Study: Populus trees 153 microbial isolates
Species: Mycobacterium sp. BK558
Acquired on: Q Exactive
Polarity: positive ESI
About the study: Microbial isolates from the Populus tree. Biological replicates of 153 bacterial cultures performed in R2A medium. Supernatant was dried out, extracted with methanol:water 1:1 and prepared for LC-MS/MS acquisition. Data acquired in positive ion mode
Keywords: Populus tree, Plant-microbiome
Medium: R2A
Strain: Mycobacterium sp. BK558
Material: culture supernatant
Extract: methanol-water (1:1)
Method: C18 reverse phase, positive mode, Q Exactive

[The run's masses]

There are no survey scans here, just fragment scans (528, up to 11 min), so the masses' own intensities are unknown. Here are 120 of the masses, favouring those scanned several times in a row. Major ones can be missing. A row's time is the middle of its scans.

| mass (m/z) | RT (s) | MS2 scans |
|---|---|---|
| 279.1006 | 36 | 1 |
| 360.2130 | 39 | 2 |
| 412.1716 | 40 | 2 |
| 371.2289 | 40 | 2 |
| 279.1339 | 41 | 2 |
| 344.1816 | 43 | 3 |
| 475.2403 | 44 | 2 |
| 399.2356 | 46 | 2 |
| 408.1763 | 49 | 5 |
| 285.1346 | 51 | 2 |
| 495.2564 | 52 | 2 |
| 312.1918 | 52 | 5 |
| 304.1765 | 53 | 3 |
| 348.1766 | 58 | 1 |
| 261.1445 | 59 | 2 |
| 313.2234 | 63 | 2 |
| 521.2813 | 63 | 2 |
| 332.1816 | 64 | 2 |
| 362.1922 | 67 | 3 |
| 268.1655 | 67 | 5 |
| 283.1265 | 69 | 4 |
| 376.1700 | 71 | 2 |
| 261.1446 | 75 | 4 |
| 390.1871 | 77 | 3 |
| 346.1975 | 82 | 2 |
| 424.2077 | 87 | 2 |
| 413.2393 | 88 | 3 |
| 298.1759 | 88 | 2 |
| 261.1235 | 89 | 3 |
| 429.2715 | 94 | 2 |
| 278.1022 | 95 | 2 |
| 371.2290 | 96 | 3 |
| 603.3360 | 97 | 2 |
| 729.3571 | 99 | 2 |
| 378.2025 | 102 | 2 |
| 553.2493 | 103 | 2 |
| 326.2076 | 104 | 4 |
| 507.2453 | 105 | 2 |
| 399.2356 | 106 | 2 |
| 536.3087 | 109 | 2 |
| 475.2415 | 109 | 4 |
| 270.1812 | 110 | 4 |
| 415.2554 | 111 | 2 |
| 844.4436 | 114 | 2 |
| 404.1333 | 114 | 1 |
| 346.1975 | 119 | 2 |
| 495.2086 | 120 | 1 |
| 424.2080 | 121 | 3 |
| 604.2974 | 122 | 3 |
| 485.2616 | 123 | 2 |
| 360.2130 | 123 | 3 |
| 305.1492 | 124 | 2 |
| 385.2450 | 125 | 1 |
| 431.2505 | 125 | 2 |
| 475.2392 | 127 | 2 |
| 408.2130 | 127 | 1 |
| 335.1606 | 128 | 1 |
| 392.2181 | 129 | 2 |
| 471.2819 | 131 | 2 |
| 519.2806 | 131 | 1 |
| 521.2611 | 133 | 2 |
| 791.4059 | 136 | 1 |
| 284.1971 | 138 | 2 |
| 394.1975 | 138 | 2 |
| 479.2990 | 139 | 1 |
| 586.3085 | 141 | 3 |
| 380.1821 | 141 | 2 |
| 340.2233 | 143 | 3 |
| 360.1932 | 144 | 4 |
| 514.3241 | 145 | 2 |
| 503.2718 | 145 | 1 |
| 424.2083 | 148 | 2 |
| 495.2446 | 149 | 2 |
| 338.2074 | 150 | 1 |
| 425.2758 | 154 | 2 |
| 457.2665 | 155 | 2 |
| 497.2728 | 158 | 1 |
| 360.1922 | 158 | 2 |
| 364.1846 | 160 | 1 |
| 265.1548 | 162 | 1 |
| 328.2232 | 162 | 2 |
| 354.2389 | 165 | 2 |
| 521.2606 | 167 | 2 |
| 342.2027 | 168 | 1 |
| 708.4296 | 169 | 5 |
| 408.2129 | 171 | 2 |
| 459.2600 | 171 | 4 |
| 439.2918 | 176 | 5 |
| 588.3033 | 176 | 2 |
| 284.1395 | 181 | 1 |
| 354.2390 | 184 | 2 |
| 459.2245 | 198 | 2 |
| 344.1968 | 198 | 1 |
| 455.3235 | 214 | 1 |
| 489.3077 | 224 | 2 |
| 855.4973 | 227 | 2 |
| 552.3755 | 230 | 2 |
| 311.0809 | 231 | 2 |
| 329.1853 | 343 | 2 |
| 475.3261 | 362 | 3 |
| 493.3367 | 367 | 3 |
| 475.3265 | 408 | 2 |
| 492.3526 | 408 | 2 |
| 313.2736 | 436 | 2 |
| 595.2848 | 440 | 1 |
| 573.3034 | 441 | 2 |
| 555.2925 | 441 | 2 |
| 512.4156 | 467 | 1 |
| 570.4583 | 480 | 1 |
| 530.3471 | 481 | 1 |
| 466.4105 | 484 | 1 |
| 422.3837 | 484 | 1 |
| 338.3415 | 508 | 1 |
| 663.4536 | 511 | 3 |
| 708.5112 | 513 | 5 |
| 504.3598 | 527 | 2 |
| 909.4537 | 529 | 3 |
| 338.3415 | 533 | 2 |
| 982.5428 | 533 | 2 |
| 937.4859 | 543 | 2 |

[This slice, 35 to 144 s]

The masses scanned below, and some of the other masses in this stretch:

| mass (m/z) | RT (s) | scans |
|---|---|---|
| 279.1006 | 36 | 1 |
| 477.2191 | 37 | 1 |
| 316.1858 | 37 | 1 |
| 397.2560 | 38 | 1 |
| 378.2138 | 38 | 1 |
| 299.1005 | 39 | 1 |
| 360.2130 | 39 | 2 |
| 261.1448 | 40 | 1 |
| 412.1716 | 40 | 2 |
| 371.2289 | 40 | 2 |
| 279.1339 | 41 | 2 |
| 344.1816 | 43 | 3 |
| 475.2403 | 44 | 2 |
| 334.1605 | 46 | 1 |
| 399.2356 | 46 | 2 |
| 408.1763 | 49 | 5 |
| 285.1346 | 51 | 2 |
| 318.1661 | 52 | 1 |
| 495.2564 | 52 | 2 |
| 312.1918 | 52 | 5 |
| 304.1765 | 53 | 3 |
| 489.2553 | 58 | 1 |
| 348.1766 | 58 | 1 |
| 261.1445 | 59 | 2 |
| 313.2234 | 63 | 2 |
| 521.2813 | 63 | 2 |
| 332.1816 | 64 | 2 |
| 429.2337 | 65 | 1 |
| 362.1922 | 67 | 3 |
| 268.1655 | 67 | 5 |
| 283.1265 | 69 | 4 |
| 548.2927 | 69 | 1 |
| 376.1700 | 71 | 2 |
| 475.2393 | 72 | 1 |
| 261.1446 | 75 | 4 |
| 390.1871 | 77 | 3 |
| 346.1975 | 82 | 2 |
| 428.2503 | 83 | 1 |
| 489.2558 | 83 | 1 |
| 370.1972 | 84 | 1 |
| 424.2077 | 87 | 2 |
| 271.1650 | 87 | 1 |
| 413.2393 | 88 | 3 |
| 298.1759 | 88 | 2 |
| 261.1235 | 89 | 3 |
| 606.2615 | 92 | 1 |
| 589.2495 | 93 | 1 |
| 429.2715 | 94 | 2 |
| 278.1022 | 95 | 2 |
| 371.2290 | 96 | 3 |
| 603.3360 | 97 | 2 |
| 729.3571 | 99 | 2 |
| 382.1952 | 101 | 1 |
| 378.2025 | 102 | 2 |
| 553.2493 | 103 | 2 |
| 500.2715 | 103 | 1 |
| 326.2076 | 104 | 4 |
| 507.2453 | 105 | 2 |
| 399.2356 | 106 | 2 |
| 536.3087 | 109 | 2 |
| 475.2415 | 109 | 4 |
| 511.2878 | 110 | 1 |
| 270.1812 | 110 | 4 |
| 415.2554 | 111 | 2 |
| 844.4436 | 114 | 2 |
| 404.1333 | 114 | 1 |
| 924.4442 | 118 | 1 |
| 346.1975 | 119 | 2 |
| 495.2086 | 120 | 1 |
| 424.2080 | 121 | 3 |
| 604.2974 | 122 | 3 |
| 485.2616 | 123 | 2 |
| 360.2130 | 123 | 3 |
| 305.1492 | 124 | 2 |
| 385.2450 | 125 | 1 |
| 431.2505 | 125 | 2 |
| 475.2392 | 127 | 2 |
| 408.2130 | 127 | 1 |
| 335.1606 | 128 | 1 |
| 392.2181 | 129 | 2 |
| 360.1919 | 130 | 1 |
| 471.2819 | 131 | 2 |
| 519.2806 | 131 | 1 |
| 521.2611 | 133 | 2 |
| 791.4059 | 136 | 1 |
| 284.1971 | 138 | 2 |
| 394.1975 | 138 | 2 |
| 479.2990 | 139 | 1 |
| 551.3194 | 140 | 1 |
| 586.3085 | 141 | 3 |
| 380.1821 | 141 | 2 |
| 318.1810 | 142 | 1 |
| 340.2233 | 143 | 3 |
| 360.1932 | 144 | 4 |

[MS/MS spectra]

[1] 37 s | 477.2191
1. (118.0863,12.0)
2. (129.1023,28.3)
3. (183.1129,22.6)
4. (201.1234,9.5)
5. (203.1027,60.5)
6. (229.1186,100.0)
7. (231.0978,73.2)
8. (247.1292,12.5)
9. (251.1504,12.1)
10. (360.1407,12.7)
C19H33N4O10+; most likely C19H32N4O10 as [M+H]+. No structure assigned.
Peak assignments:
  118.0863 C5H12NO2+
  183.1129 C9H15N2O2+
  201.1234 C9H17N2O3+
  203.1027 C8H15N2O4+
  229.1186 C10H17N2O4+
  231.0978 C9H15N2O5+
  247.1292 C10H19N2O5+
  251.1504 C12H19N4O2+
  360.1407 C14H22N3O8+

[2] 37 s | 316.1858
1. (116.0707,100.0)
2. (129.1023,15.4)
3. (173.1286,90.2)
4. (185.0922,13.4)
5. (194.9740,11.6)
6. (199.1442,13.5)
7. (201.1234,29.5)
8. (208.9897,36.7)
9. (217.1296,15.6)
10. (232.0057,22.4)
C14H26N3O5+; most likely C14H25N3O5 as [M+H]+. No structure assigned.
Peak assignments:
  116.0707 C5H10NO2+
  173.1286 C8H17N2O2+
  185.0922 C8H13N2O3+
  199.1442 C10H19N2O2+
  201.1234 C9H17N2O3+

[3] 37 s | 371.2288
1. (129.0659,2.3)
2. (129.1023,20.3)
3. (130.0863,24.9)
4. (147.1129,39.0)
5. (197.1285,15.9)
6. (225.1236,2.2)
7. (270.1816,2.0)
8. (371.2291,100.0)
C17H31N4O5+; most likely C17H30N4O5 as [M+H]+. No structure assigned.
Peak assignments:
  129.0659 C5H9N2O2+
  130.0863 C6H12NO2+
  147.1129 C6H15N2O2+
  197.1285 C10H17N2O2+
  225.1236 C11H17N2O3+
  270.1816 C13H24N3O3+
  371.2291 precursor
Structure candidates for C17H30N4O5 [M+H]+, most likely first:
  Pyroglutamylisoleucyllysine, CCC(C)C(NC(=O)C1CCC(=O)N1)C(=O)NC(CCCCN)C(=O)O: 24%
  PyroGlu-Leu-Lys, CC(C)CC(NC(=O)C1CCC(=O)N1)C(=O)NC(CCCCN)C(=O)O: 18%
  not listed: 58%

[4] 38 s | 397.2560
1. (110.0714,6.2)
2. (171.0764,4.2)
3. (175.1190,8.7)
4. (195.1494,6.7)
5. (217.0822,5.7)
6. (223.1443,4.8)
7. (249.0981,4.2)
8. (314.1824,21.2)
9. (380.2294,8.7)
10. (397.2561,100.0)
C18H33N6O4+; most likely C18H32N6O4 as [M+H]+. No structure assigned.
Peak assignments:
  110.0714 C5H8N3+
  171.0764 C7H11N2O3+
  175.1190 C6H15N4O2+
  195.1494 C11H19N2O+
  223.1443 C12H19N2O2+
  314.1824 C13H24N5O4+ loss of C5H9N
  380.2294 C18H30N5O4+ loss of NH3
  397.2561 precursor

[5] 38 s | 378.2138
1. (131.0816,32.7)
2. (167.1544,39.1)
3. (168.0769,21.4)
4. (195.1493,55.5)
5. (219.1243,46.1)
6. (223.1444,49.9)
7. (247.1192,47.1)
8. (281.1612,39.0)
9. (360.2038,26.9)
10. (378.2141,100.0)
Tentative composition C18H28N5O4+.
Peak assignments:
  131.0816 C5H11N2O2+
  167.1544 C10H19N2+
  168.0769 C7H10N3O2+
  195.1493 C11H19N2O+
  219.1243 C11H15N4O+
  223.1444 C12H19N2O2+
  247.1192 C12H15N4O2+
  281.1612 C13H21N4O3+ loss of C5H7NO
  360.2038 C18H26N5O3+ loss of H2O
  378.2141 precursor

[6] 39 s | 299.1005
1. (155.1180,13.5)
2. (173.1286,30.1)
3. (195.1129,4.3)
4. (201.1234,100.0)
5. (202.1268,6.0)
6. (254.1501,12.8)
C11H20KN2O5+; most likely C11H20N2O5 as [M+K]+. No structure assigned. Another ion of the same compound would help confirm this.
Peak assignments:
  155.1180 C8H15N2O+
  173.1286 C8H17N2O2+
  195.1129 C10H15N2O2+
  201.1234 C9H17N2O3+ loss of C2H3KO2

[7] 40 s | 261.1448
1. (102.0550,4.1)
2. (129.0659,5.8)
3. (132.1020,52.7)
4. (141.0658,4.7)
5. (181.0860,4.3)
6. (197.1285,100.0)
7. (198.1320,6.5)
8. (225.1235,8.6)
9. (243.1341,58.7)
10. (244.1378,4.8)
Comes out with scan 6, and together they fit one molecule, C11H20N2O5, as [M+K]+ there and [M+H]+ here. Tentatively Glu-Leu, CC(C)CC(NC(=O)C(N)CCC(=O)O)C(=O)O or a related isomer (C11H20N2O5, [M+H]+).
Peak assignments:
  102.0550 C4H8NO2+
  129.0659 C5H9N2O2+
  132.1020 C6H14NO2+
  141.0658 C6H9N2O2+
  181.0860 C10H13O3+
  197.1285 C10H17N2O2+ loss of CH2O2 + H2O
  225.1235 C11H17N2O3+ loss of 2 H2O
  243.1341 C11H19N2O4+ loss of H2O
Structure candidates for C11H20N2O5 [M+H]+, most likely first:
  Glu-Leu, CC(C)CC(NC(=O)C(N)CCC(=O)O)C(=O)O: 34%
  glutamylisoleucine, CCC(C)C(NC(=O)C(N)CCC(=O)O)C(=O)O: 5%
  not listed: 61%

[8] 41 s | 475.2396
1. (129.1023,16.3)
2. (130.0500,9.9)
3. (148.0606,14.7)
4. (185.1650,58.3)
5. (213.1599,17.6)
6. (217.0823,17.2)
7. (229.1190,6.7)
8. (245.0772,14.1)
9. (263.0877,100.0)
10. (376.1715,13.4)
C20H35N4O9+; most likely C20H34N4O9 as [M+H]+. No structure assigned.
Peak assignments:
  130.0500 C5H8NO3+
  148.0606 C5H10NO4+
  185.1650 C10H21N2O+
  213.1599 C11H21N2O2+
  217.0823 C8H13N2O5+
  229.1190 C10H17N2O4+
  245.0772 C9H13N2O6+
  263.0877 C9H15N2O7+
  376.1715 C15H26N3O8+ loss of C5H9NO

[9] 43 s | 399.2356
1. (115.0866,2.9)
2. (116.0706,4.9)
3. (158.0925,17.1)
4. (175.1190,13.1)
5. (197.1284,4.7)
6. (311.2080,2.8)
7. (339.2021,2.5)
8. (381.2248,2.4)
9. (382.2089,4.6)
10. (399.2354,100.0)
C17H31N6O5+; most likely C17H30N6O5 as [M+H]+. No structure assigned.
Peak assignments:
  115.0866 C5H11N2O+
  116.0706 C5H10NO2+
  158.0925 C6H12N3O2+
  175.1190 C6H15N4O2+
  197.1284 C10H17N2O2+
  311.2080 C15H27N4O3+ loss of C2H4N2O2
  339.2021 C16H27N4O4+ loss of CH4N2O
  381.2248 C17H29N6O4+ loss of H2O
  382.2089 C17H28N5O5+ loss of NH3
  399.2354 precursor

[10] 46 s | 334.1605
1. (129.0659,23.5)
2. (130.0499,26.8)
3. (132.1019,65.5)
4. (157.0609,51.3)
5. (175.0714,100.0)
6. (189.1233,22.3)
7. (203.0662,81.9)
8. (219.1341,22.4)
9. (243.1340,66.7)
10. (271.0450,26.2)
C13H24N3O7+; most likely C13H23N3O7 as [M+H]+. No structure assigned.
Peak assignments:
  129.0659 C5H9N2O2+
  130.0499 C5H8NO3+
  132.1019 C6H14NO2+
  157.0609 C6H9N2O3+
  175.0714 C6H11N2O4+
  189.1233 C8H17N2O3+
  203.0662 C7H11N2O5+
  219.1341 C9H19N2O4+
  243.1340 C11H19N2O4+ loss of C2H5NO3

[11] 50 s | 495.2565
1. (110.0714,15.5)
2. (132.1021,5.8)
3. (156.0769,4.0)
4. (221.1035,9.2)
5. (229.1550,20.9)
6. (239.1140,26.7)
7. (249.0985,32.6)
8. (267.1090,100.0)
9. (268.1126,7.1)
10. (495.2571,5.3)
The ion is C22H35N6O7+.
Peak assignments:
  110.0714 C5H8N3+
  132.1021 C6H14NO2+
  156.0769 C6H10N3O2+
  221.1035 C10H13N4O2+
  229.1550 C11H21N2O3+
  239.1140 C10H15N4O3+
  249.0985 C11H13N4O3+
  267.1090 C11H15N4O4+
  495.2571 precursor

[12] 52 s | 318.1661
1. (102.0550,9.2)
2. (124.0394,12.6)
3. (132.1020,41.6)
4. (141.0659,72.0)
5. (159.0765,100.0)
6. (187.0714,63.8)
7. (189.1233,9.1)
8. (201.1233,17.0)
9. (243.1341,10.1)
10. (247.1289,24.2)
C13H24N3O6+; most likely C13H23N3O6 as [M+H]+. No structure assigned.
Peak assignments:
  102.0550 C4H8NO2+
  124.0394 C6H6NO2+
  132.1020 C6H14NO2+
  141.0659 C6H9N2O2+
  159.0765 C6H11N2O3+
  187.0714 C7H11N2O4+
  189.1233 C8H17N2O3+
  201.1233 C9H17N2O3+
  243.1341 C11H19N2O4+ loss of C2H5NO2
  247.1289 C10H19N2O5+ loss of C3H5NO

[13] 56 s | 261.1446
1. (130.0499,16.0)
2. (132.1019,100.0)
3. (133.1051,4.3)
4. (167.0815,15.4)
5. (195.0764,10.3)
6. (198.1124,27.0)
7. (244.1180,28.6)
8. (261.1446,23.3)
The ion is C11H21N2O5+.
Peak assignments:
  130.0499 C5H8NO3+
  132.1019 C6H14NO2+
  167.0815 C8H11N2O2+
  195.0764 C9H11N2O3+
  198.1124 C10H16NO3+ loss of CH5NO2
  244.1180 C11H18NO5+ loss of NH3
  261.1446 precursor

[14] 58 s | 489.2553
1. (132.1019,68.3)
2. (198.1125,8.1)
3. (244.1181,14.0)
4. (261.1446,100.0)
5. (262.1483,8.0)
The ion is C21H37N4O9+.
Peak assignments:
  132.1019 C6H14NO2+
  198.1125 C10H16NO3+
  244.1181 C11H18NO5+
  261.1446 C11H21N2O5+

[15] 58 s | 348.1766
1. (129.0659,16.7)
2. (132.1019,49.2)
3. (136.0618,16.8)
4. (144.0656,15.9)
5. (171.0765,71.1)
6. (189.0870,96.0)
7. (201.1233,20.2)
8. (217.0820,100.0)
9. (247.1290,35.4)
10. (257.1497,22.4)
C14H26N3O7+; most likely C14H25N3O7 as [M+H]+. No structure assigned.
Peak assignments:
  129.0659 C5H9N2O2+
  132.1019 C6H14NO2+
  144.0656 C6H10NO3+
  171.0765 C7H11N2O3+
  189.0870 C7H13N2O4+
  201.1233 C9H17N2O3+
  217.0820 C8H13N2O5+
  247.1290 C10H19N2O5+
  257.1497 C12H21N2O4+ loss of C2H5NO3

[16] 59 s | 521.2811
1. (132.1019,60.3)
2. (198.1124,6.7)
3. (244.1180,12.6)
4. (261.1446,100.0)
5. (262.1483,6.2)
The ion is C22H41N4O10+.
Peak assignments:
  132.1019 C6H14NO2+
  198.1124 C10H16NO3+
  244.1180 C11H18NO5+
  261.1446 C11H21N2O5+

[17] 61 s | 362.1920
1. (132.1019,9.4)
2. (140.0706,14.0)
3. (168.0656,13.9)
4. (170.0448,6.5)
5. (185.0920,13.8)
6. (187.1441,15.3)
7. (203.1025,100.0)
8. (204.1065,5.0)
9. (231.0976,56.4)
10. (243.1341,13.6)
C15H28N3O7+; most likely C15H27N3O7 as [M+H]+. No structure assigned.
Peak assignments:
  132.1019 C6H14NO2+
  140.0706 C7H10NO2+
  168.0656 C8H10NO3+
  170.0448 C7H8NO4+
  185.0920 C8H13N2O3+
  187.1441 C9H19N2O2+
  203.1025 C8H15N2O4+
  231.0976 C9H15N2O5+
  243.1341 C11H19N2O4+

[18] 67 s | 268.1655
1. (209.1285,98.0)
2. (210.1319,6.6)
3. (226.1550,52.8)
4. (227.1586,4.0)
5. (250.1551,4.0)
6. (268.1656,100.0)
The ion is C13H22N3O3+. Likely class: Carboxylic acids and derivatives.
Peak assignments:
  209.1285 C11H17N2O2+ loss of C2H5NO
  226.1550 C11H20N3O2+ loss of C2H2O
  250.1551 C13H20N3O2+ loss of H2O
  268.1656 precursor

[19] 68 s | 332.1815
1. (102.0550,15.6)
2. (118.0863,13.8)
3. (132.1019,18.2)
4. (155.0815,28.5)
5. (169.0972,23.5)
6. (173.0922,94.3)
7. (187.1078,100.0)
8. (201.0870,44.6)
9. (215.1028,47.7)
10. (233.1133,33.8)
C14H26N3O6+; most likely C14H25N3O6 as [M+H]+. No structure assigned.
Peak assignments:
  102.0550 C4H8NO2+
  118.0863 C5H12NO2+
  132.1019 C6H14NO2+
  155.0815 C7H11N2O2+
  169.0972 C8H13N2O2+
  173.0922 C7H13N2O3+
  187.1078 C8H15N2O3+
  201.0870 C8H13N2O4+
  215.1028 C9H15N2O4+
  233.1133 C9H17N2O5+ loss of C5H9NO

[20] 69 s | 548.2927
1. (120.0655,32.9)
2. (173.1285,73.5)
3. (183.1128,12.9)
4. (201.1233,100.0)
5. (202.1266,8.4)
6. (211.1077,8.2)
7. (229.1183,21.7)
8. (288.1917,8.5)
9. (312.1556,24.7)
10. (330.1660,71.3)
C23H42N5O10+; most likely C23H41N5O10 as [M+H]+. No structure assigned.
Peak assignments:
  120.0655 C4H10NO3+
  173.1285 C8H17N2O2+
  183.1128 C9H15N2O2+
  201.1233 C9H17N2O3+
  211.1077 C10H15N2O3+
  229.1183 C10H17N2O4+
  288.1917 C13H26N3O4+
  312.1556 C14H22N3O5+
  330.1660 C14H24N3O6+
Structure candidates for C23H41N5O10 [M+H]+, most likely first:
  CC(C)C(NC(=O)C(CCC(=O)O)NC(=O)C(NC(=O)C(N)C(C)O)C(C)C)C(=O)NC(C(=O)O)C(C)O (in silico): 11%
  not listed: 89%

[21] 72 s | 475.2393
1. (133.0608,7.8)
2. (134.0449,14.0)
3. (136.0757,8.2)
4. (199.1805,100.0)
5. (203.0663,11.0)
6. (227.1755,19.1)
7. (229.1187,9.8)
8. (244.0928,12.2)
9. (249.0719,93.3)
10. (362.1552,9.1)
C20H35N4O9+; most likely C20H34N4O9 as [M+H]+. No structure assigned.
Peak assignments:
  133.0608 C4H9N2O3+
  134.0449 C4H8NO4+
  136.0757 C8H10NO+
  199.1805 C11H23N2O+
  203.0663 C7H11N2O5+
  227.1755 C12H23N2O2+
  229.1187 C10H17N2O4+
  244.0928 C9H14N3O5+
  249.0719 C8H13N2O7+
  362.1552 C14H24N3O8+

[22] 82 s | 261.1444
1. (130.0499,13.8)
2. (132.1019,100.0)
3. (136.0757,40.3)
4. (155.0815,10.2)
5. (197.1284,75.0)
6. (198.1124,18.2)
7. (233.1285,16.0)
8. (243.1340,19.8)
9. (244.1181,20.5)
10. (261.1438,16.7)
The ion is C11H21N2O5+. Likely class: Carboxylic acids and derivatives. Possibly formed in the source.
Peak assignments:
  130.0499 C5H8NO3+
  132.1019 C6H14NO2+
  136.0757 C8H10NO+
  155.0815 C7H11N2O2+
  197.1284 C10H17N2O2+ loss of CH2O2 + H2O
  198.1124 C10H16NO3+ loss of CH5NO2
  243.1340 C11H19N2O4+ loss of H2O
  244.1181 C11H18NO5+ loss of NH3
  261.1438 precursor

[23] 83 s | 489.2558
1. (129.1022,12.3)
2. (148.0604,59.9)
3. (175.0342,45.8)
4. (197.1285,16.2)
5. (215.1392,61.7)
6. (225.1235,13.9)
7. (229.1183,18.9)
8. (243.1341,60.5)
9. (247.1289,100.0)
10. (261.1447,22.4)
C21H37N4O9+; most likely C21H36N4O9 as [M+H]+. No structure assigned.
Peak assignments:
  148.0604 C5H10NO4+
  175.0342 C5H7N2O5+
  197.1285 C10H17N2O2+
  215.1392 C10H19N2O3+
  225.1235 C11H17N2O3+
  229.1183 C10H17N2O4+
  243.1341 C11H19N2O4+
  247.1289 C10H19N2O5+
  261.1447 C11H21N2O5+

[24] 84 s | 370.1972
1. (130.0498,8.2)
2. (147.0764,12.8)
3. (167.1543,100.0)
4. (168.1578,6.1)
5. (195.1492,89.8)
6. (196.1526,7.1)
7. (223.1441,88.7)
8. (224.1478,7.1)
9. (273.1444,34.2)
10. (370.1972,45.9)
C17H28N3O6+; most likely C17H27N3O6 as [M+H]+. No structure assigned.
Peak assignments:
  130.0498 C5H8NO3+
  147.0764 C5H11N2O3+
  167.1543 C10H19N2+
  195.1492 C11H19N2O+
  223.1441 C12H19N2O2+
  273.1444 C12H21N2O5+ loss of C5H7NO
  370.1972 precursor

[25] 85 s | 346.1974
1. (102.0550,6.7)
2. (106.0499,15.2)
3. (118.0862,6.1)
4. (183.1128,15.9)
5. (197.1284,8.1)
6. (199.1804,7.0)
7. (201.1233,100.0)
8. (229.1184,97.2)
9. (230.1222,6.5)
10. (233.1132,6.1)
C15H28N3O6+; most likely C15H27N3O6 as [M+H]+. No structure assigned.
Peak assignments:
  102.0550 C4H8NO2+
  106.0499 C3H8NO3+
  118.0862 C5H12NO2+
  183.1128 C9H15N2O2+
  197.1284 C10H17N2O2+
  199.1804 C11H23N2O+
  201.1233 C9H17N2O3+
  229.1184 C10H17N2O4+
  233.1132 C9H17N2O5+
Structure candidates for C15H27N3O6 [M+H]+, most likely first:
  Val-Glu-Val, CC(C)C(N)C(=O)NC(CCC(=O)O)C(=O)NC(C(=O)O)C(C)C: 10%
  Glu-Val-Val, CC(C)C(NC(=O)C(NC(=O)C(N)CCC(=O)O)C(C)C)C(=O)O: 4%
  not listed: 86%

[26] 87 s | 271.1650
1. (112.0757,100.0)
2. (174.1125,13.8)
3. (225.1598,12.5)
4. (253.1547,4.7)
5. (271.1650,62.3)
C13H23N2O4+; most likely C13H22N2O4 as [M+H]+. No structure assigned.
Peak assignments:
  112.0757 C6H10NO+
  174.1125 C8H16NO3+ loss of C5H7NO
  225.1598 C12H21N2O2+ loss of CH2O2
  253.1547 C13H21N2O3+ loss of H2O
  271.1650 precursor

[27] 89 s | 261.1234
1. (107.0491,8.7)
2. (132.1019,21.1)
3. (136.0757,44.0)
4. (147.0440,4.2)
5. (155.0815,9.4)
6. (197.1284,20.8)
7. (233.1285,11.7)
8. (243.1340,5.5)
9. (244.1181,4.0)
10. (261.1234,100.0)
[M+H]+ of C14H16N2O3: cyclo(tyrosyl-prolyl), O=C1NC(Cc2ccc(O)cc2)C(=O)N2CCCC12, or an isomer much like it.
Peak assignments:
  107.0491 C7H7O+
  136.0757 C8H10NO+
  147.0440 C9H7O2+
  155.0815 C7H11N2O2+
  233.1285 C13H17N2O2+ loss of CO
  261.1234 precursor
Structure candidates for C14H16N2O3 [M+H]+, most likely first:
  cyclo(tyrosyl-prolyl), O=C1NC(Cc2ccc(O)cc2)C(=O)N2CCCC12: 50%
  not listed: 50%

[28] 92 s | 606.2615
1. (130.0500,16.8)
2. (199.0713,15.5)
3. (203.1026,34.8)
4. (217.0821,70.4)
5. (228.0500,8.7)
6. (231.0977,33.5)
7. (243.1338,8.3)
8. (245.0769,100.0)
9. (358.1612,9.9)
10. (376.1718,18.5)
C24H40N5O13+; most likely C24H39N5O13 as [M+H]+. No structure assigned.
Peak assignments:
  130.0500 C5H8NO3+
  199.0713 C8H11N2O4+
  203.1026 C8H15N2O4+
  217.0821 C8H13N2O5+
  228.0500 C9H10NO6+
  231.0977 C9H15N2O5+
  243.1338 C11H19N2O4+
  245.0769 C9H13N2O6+
  358.1612 C15H24N3O7+
  376.1718 C15H26N3O8+

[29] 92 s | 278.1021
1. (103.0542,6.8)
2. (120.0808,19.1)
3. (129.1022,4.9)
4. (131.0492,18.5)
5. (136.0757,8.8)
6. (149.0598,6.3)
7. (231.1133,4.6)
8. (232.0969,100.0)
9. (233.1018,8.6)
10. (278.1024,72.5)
C14H16NO5+; most likely C14H15NO5 as [M+H]+. No structure assigned. Likely class: Carboxylic acids and derivatives.
Peak assignments:
  103.0542 C8H7+
  120.0808 C8H10N+
  131.0492 C9H7O+
  136.0757 C8H10NO+
  149.0598 C9H9O2+
  232.0969 C13H14NO3+ loss of CH2O2
  278.1024 precursor
Structure candidates, most likely first:
  O=C(O)C1CCC(=O)N1C(Cc1ccccc1)C(=O)O as [M+H]+ (in silico): 13%
  2-[[(1R)-1-carboxy-2-phenylethyl]amino]pentanedioic acid, O=C(O)CCC(NC(Cc1ccccc1)C(=O)O)C(=O)O as [M+H-H2O]+: 12%
  O=C(O)C1CC(=O)N(C(Cc2ccccc2)C(=O)O)C1 as [M+H]+: 7%
  CC(=CC(=O)O)C(=O)NC(Cc1ccccc1)C(=O)O as [M+H]+: 4%
  not listed: 64%

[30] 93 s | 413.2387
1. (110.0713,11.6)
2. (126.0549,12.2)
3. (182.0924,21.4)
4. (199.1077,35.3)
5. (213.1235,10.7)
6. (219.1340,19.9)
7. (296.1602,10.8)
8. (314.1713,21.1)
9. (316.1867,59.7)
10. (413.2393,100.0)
C19H33N4O6+; most likely C19H32N4O6 as [M+H]+. No structure assigned.
Peak assignments:
  110.0713 C5H8N3+
  126.0549 C6H8NO2+
  182.0924 C8H12N3O2+
  199.1077 C9H15N2O3+
  213.1235 C10H17N2O3+
  219.1340 C9H19N2O4+
  296.1602 C14H22N3O4+
  314.1713 C14H24N3O5+ loss of C5H9NO
  316.1867 C14H26N3O5+ loss of C5H7NO
  413.2393 precursor
Structure candidates for C19H32N4O6 [M+H]+, most likely first:
  CC(C)C(NC(=O)C(NC(=O)C1CCCN1C(=O)C1CCCN1)C(C)O)C(=O)O (in silico): 20%
  not listed: 80%

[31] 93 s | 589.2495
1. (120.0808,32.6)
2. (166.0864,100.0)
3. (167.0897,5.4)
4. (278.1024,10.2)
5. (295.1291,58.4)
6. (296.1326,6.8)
The ion is C28H37N4O10+.
Peak assignments:
  120.0808 C8H10N+
  166.0864 C9H12NO2+
  278.1024 C14H16NO5+
  295.1291 C14H19N2O5+

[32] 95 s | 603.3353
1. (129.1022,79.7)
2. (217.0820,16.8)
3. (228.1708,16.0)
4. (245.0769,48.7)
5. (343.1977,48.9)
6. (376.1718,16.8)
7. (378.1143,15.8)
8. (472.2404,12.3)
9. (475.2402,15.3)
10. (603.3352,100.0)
C26H47N6O10+; most likely C26H46N6O10 as [M+H]+. No structure assigned.
Peak assignments:
  217.0820 C8H13N2O5+
  228.1708 C11H22N3O2+
  245.0769 C9H13N2O6+
  376.1718 C15H26N3O8+
  378.1143 C13H20N3O10+
  472.2404 C20H34N5O8+
  475.2402 C20H35N4O9+
  603.3352 precursor

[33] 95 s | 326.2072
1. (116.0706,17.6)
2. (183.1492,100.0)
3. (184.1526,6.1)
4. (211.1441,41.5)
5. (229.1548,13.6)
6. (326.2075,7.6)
C16H28N3O4+; most likely C16H27N3O4 as [M+H]+. No structure assigned.
Peak assignments:
  116.0706 C5H10NO2+
  183.1492 C10H19N2O+
  211.1441 C11H19N2O2+
  229.1548 C11H21N2O3+ loss of C5H7NO
  326.2075 precursor
Structure candidates for C16H27N3O4 [M+H]+, most likely first:
  Pro-Ile-Pro, CCC(C)C(NC(=O)C1CCCN1)C(=O)N1CCCC1C(=O)O: 47%
  Pro-Leu-Pro, CC(C)CC(NC(=O)C1CCCN1)C(=O)N1CCCC1C(=O)O: 14%
  not listed: 39%

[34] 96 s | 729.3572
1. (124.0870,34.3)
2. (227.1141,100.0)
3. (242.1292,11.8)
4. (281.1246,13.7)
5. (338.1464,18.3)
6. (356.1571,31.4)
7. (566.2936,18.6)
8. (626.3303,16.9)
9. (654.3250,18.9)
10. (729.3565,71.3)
C34H49N8O10+; most likely C34H48N8O10 as [M+H]+. No structure assigned.
Peak assignments:
  124.0870 C6H10N3+
  227.1141 C9H15N4O3+
  242.1292 C14H16N3O+
  281.1246 C12H17N4O4+
  338.1464 C14H20N5O5+
  356.1571 C14H22N5O6+
  566.2936 C25H40N7O8+
  626.3303 C31H44N7O7+
  654.3250 C32H44N7O8+ loss of C2H5NO2
  729.3565 precursor

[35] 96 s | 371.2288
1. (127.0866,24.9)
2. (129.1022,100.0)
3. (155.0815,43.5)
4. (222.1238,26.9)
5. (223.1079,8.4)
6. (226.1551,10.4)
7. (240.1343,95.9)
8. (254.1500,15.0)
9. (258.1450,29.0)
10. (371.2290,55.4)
C17H31N4O5+; most likely C17H30N4O5 as [M+H]+. No structure assigned.
Peak assignments:
  127.0866 C6H11N2O+
  155.0815 C7H11N2O2+
  222.1238 C11H16N3O2+
  223.1079 C11H15N2O3+
  226.1551 C11H20N3O2+
  240.1343 C11H18N3O3+
  254.1500 C12H20N3O3+
  258.1450 C11H20N3O4+
  371.2290 precursor

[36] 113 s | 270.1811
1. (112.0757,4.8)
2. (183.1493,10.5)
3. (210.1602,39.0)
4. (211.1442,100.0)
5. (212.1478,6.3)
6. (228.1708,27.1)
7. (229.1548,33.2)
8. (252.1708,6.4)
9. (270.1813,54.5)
The ion is C13H24N3O3+.
Peak assignments:
  112.0757 C6H10NO+
  183.1493 C10H19N2O+ loss of C3H5NO2
  210.1602 C11H20N3O+ loss of C2H4O2
  211.1442 C11H19N2O2+ loss of C2H5NO
  228.1708 C11H22N3O2+ loss of C2H2O
  229.1548 C11H21N2O3+ loss of C2H3N
  252.1708 C13H22N3O2+ loss of H2O
  270.1813 precursor

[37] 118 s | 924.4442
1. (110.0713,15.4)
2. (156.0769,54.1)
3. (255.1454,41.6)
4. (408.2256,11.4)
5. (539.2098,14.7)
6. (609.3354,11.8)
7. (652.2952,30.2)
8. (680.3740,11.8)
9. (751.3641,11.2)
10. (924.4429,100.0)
By mass alone: 156.0769 C6H10N3O2+, 110.0713 C5H8N3+. Commonly read as 110.0713 (histidine immonium), though other structures fit.

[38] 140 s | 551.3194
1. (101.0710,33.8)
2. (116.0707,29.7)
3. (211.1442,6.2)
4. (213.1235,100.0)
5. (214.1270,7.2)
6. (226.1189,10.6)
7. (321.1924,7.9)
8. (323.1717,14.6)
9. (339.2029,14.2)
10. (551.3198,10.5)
C26H43N6O7+; most likely C26H42N6O7 as [M+H]+. No structure assigned.
Peak assignments:
  101.0710 C4H9N2O+
  116.0707 C5H10NO2+
  211.1442 C11H19N2O2+
  213.1235 C10H17N2O3+
  226.1189 C10H16N3O3+
  321.1924 C16H25N4O3+
  323.1717 C15H23N4O4+
  339.2029 C16H27N4O4+
  551.3198 precursor

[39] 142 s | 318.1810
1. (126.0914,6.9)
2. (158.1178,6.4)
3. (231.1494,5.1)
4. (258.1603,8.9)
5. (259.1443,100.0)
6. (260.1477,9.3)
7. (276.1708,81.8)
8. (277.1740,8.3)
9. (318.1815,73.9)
C17H24N3O3+; most likely C17H23N3O3 as [M+H]+. No structure assigned.
Peak assignments:
  126.0914 C7H12NO+
  158.1178 C8H16NO2+
  231.1494 C14H19N2O+ loss of C3H5NO2
  258.1603 C15H20N3O+ loss of C2H4O2
  259.1443 C15H19N2O2+ loss of C2H5NO
  276.1708 C15H22N3O2+ loss of C2H2O
  318.1815 precursor
Structure candidates for C17H23N3O3 [M+H]+, most likely first:
  CC(=O)NCCCCC1NC(=O)C(Cc2ccccc2)NC1=O (in silico): 17%
  not listed: 83%

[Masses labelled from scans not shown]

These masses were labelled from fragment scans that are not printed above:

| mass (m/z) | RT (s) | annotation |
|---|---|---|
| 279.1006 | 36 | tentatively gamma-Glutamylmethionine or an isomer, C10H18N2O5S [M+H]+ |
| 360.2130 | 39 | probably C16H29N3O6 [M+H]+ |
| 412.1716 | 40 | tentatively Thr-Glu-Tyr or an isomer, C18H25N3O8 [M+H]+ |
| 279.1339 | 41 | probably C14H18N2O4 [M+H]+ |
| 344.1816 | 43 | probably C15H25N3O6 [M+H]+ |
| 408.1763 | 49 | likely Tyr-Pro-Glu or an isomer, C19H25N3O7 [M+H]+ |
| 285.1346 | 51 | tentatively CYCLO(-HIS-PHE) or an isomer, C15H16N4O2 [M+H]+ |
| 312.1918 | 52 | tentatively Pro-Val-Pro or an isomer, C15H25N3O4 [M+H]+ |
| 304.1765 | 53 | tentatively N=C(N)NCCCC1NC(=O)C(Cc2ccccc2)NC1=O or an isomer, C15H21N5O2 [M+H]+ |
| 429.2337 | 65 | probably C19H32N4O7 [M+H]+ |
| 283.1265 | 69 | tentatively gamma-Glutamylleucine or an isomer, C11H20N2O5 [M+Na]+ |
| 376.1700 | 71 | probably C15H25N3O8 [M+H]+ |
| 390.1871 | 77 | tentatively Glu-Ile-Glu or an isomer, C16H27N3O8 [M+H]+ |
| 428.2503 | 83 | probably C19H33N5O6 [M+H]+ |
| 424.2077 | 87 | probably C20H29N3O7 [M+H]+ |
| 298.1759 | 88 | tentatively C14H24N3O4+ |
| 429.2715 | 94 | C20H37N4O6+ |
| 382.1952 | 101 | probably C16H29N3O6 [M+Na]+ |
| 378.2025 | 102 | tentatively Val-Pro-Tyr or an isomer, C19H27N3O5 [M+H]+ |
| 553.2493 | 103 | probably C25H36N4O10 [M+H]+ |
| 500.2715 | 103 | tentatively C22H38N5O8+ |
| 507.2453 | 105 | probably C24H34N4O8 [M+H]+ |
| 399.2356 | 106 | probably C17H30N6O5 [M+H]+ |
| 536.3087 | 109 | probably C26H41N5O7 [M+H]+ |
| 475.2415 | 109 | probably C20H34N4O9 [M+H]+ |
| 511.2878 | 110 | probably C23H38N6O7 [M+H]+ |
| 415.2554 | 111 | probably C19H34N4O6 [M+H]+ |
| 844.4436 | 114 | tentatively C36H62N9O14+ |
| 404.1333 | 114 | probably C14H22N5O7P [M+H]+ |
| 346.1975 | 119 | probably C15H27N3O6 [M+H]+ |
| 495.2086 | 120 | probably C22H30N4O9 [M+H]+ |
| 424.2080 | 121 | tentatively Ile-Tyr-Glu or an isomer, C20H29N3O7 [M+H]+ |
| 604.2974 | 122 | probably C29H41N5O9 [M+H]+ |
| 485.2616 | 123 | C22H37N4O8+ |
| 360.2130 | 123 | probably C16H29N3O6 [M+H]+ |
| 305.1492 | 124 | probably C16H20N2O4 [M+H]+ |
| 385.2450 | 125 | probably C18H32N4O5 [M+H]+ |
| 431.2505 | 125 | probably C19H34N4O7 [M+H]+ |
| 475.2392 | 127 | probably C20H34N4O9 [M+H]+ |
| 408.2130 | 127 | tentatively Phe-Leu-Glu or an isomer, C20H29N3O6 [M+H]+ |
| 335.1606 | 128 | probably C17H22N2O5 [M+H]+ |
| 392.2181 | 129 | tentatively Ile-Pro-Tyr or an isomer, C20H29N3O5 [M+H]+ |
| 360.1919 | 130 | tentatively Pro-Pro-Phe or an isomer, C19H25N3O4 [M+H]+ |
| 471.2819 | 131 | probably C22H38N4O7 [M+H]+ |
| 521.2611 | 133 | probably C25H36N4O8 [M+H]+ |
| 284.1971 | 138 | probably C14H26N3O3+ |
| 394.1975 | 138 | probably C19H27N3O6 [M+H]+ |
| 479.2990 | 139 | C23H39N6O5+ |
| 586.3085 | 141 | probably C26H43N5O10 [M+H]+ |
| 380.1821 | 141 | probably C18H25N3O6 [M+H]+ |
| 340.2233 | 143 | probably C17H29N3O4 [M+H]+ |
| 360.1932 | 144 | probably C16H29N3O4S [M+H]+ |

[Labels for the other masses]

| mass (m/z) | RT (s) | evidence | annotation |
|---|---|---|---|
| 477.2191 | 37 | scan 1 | probably C19H32N4O10 [M+H]+ |
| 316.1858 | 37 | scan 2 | probably C14H25N3O5 [M+H]+ |
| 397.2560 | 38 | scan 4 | probably C18H32N6O4 [M+H]+ |
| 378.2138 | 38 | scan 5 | tentatively C18H28N5O4+ |
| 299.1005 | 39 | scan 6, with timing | probably [M+K]+ of the molecule that gives 261.1448 (tentatively Glu-Leu or an isomer) |
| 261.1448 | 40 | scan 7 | tentatively Glu-Leu or an isomer, C11H20N2O5 [M+H]+ |
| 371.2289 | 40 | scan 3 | probably C17H30N4O5 [M+H]+ |
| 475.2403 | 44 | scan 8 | probably C20H34N4O9 [M+H]+ |
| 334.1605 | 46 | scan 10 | probably C13H23N3O7 [M+H]+ |
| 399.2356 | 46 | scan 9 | probably C17H30N6O5 [M+H]+ |
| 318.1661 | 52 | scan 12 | probably C13H23N3O6 [M+H]+ |
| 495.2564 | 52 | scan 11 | C22H35N6O7+ |
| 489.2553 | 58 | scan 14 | C21H37N4O9+ |
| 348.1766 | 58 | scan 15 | probably C14H25N3O7 [M+H]+ |
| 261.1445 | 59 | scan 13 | C11H21N2O5+ |
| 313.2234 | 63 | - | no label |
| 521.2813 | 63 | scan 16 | C22H41N4O10+ |
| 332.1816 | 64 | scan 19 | probably C14H25N3O6 [M+H]+ |
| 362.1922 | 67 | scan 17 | probably C15H27N3O7 [M+H]+ |
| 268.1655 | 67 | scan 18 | C13H22N3O3+ |
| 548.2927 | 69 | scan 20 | probably C23H41N5O10 [M+H]+ |
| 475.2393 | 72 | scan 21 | probably C20H34N4O9 [M+H]+ |
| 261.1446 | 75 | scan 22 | C11H21N2O5+ |
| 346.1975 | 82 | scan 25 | probably C15H27N3O6 [M+H]+ |
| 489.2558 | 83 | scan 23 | probably C21H36N4O9 [M+H]+ |
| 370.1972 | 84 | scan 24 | probably C17H27N3O6 [M+H]+ |
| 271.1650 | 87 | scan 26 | probably C13H22N2O4 [M+H]+ |
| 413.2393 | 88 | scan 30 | probably C19H32N4O6 [M+H]+ |
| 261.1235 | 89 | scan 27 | cyclo(tyrosyl-prolyl) or an isomer, C14H16N2O3 [M+H]+ |
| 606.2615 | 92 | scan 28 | probably C24H39N5O13 [M+H]+ |
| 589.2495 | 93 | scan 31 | C28H37N4O10+ |
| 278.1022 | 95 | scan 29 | probably C14H15NO5 [M+H]+ |
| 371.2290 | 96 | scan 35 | probably C17H30N4O5 [M+H]+ |
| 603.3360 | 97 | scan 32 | probably C26H46N6O10 [M+H]+ |
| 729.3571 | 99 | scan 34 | probably C34H48N8O10 [M+H]+ |
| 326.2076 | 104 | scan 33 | probably C16H27N3O4 [M+H]+ |
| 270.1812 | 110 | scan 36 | C13H24N3O3+ |
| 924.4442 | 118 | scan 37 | no label |
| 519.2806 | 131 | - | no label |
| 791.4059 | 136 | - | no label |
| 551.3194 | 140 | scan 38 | probably C26H42N6O7 [M+H]+ |
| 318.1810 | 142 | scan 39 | probably C17H23N3O3 [M+H]+ |

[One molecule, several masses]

- At 40 s, 2 masses probably come from one molecule, tentatively Glu-Leu or an isomer (C11H20N2O5): 261.1448 [M+H]+ and 299.1005 [M+K]+.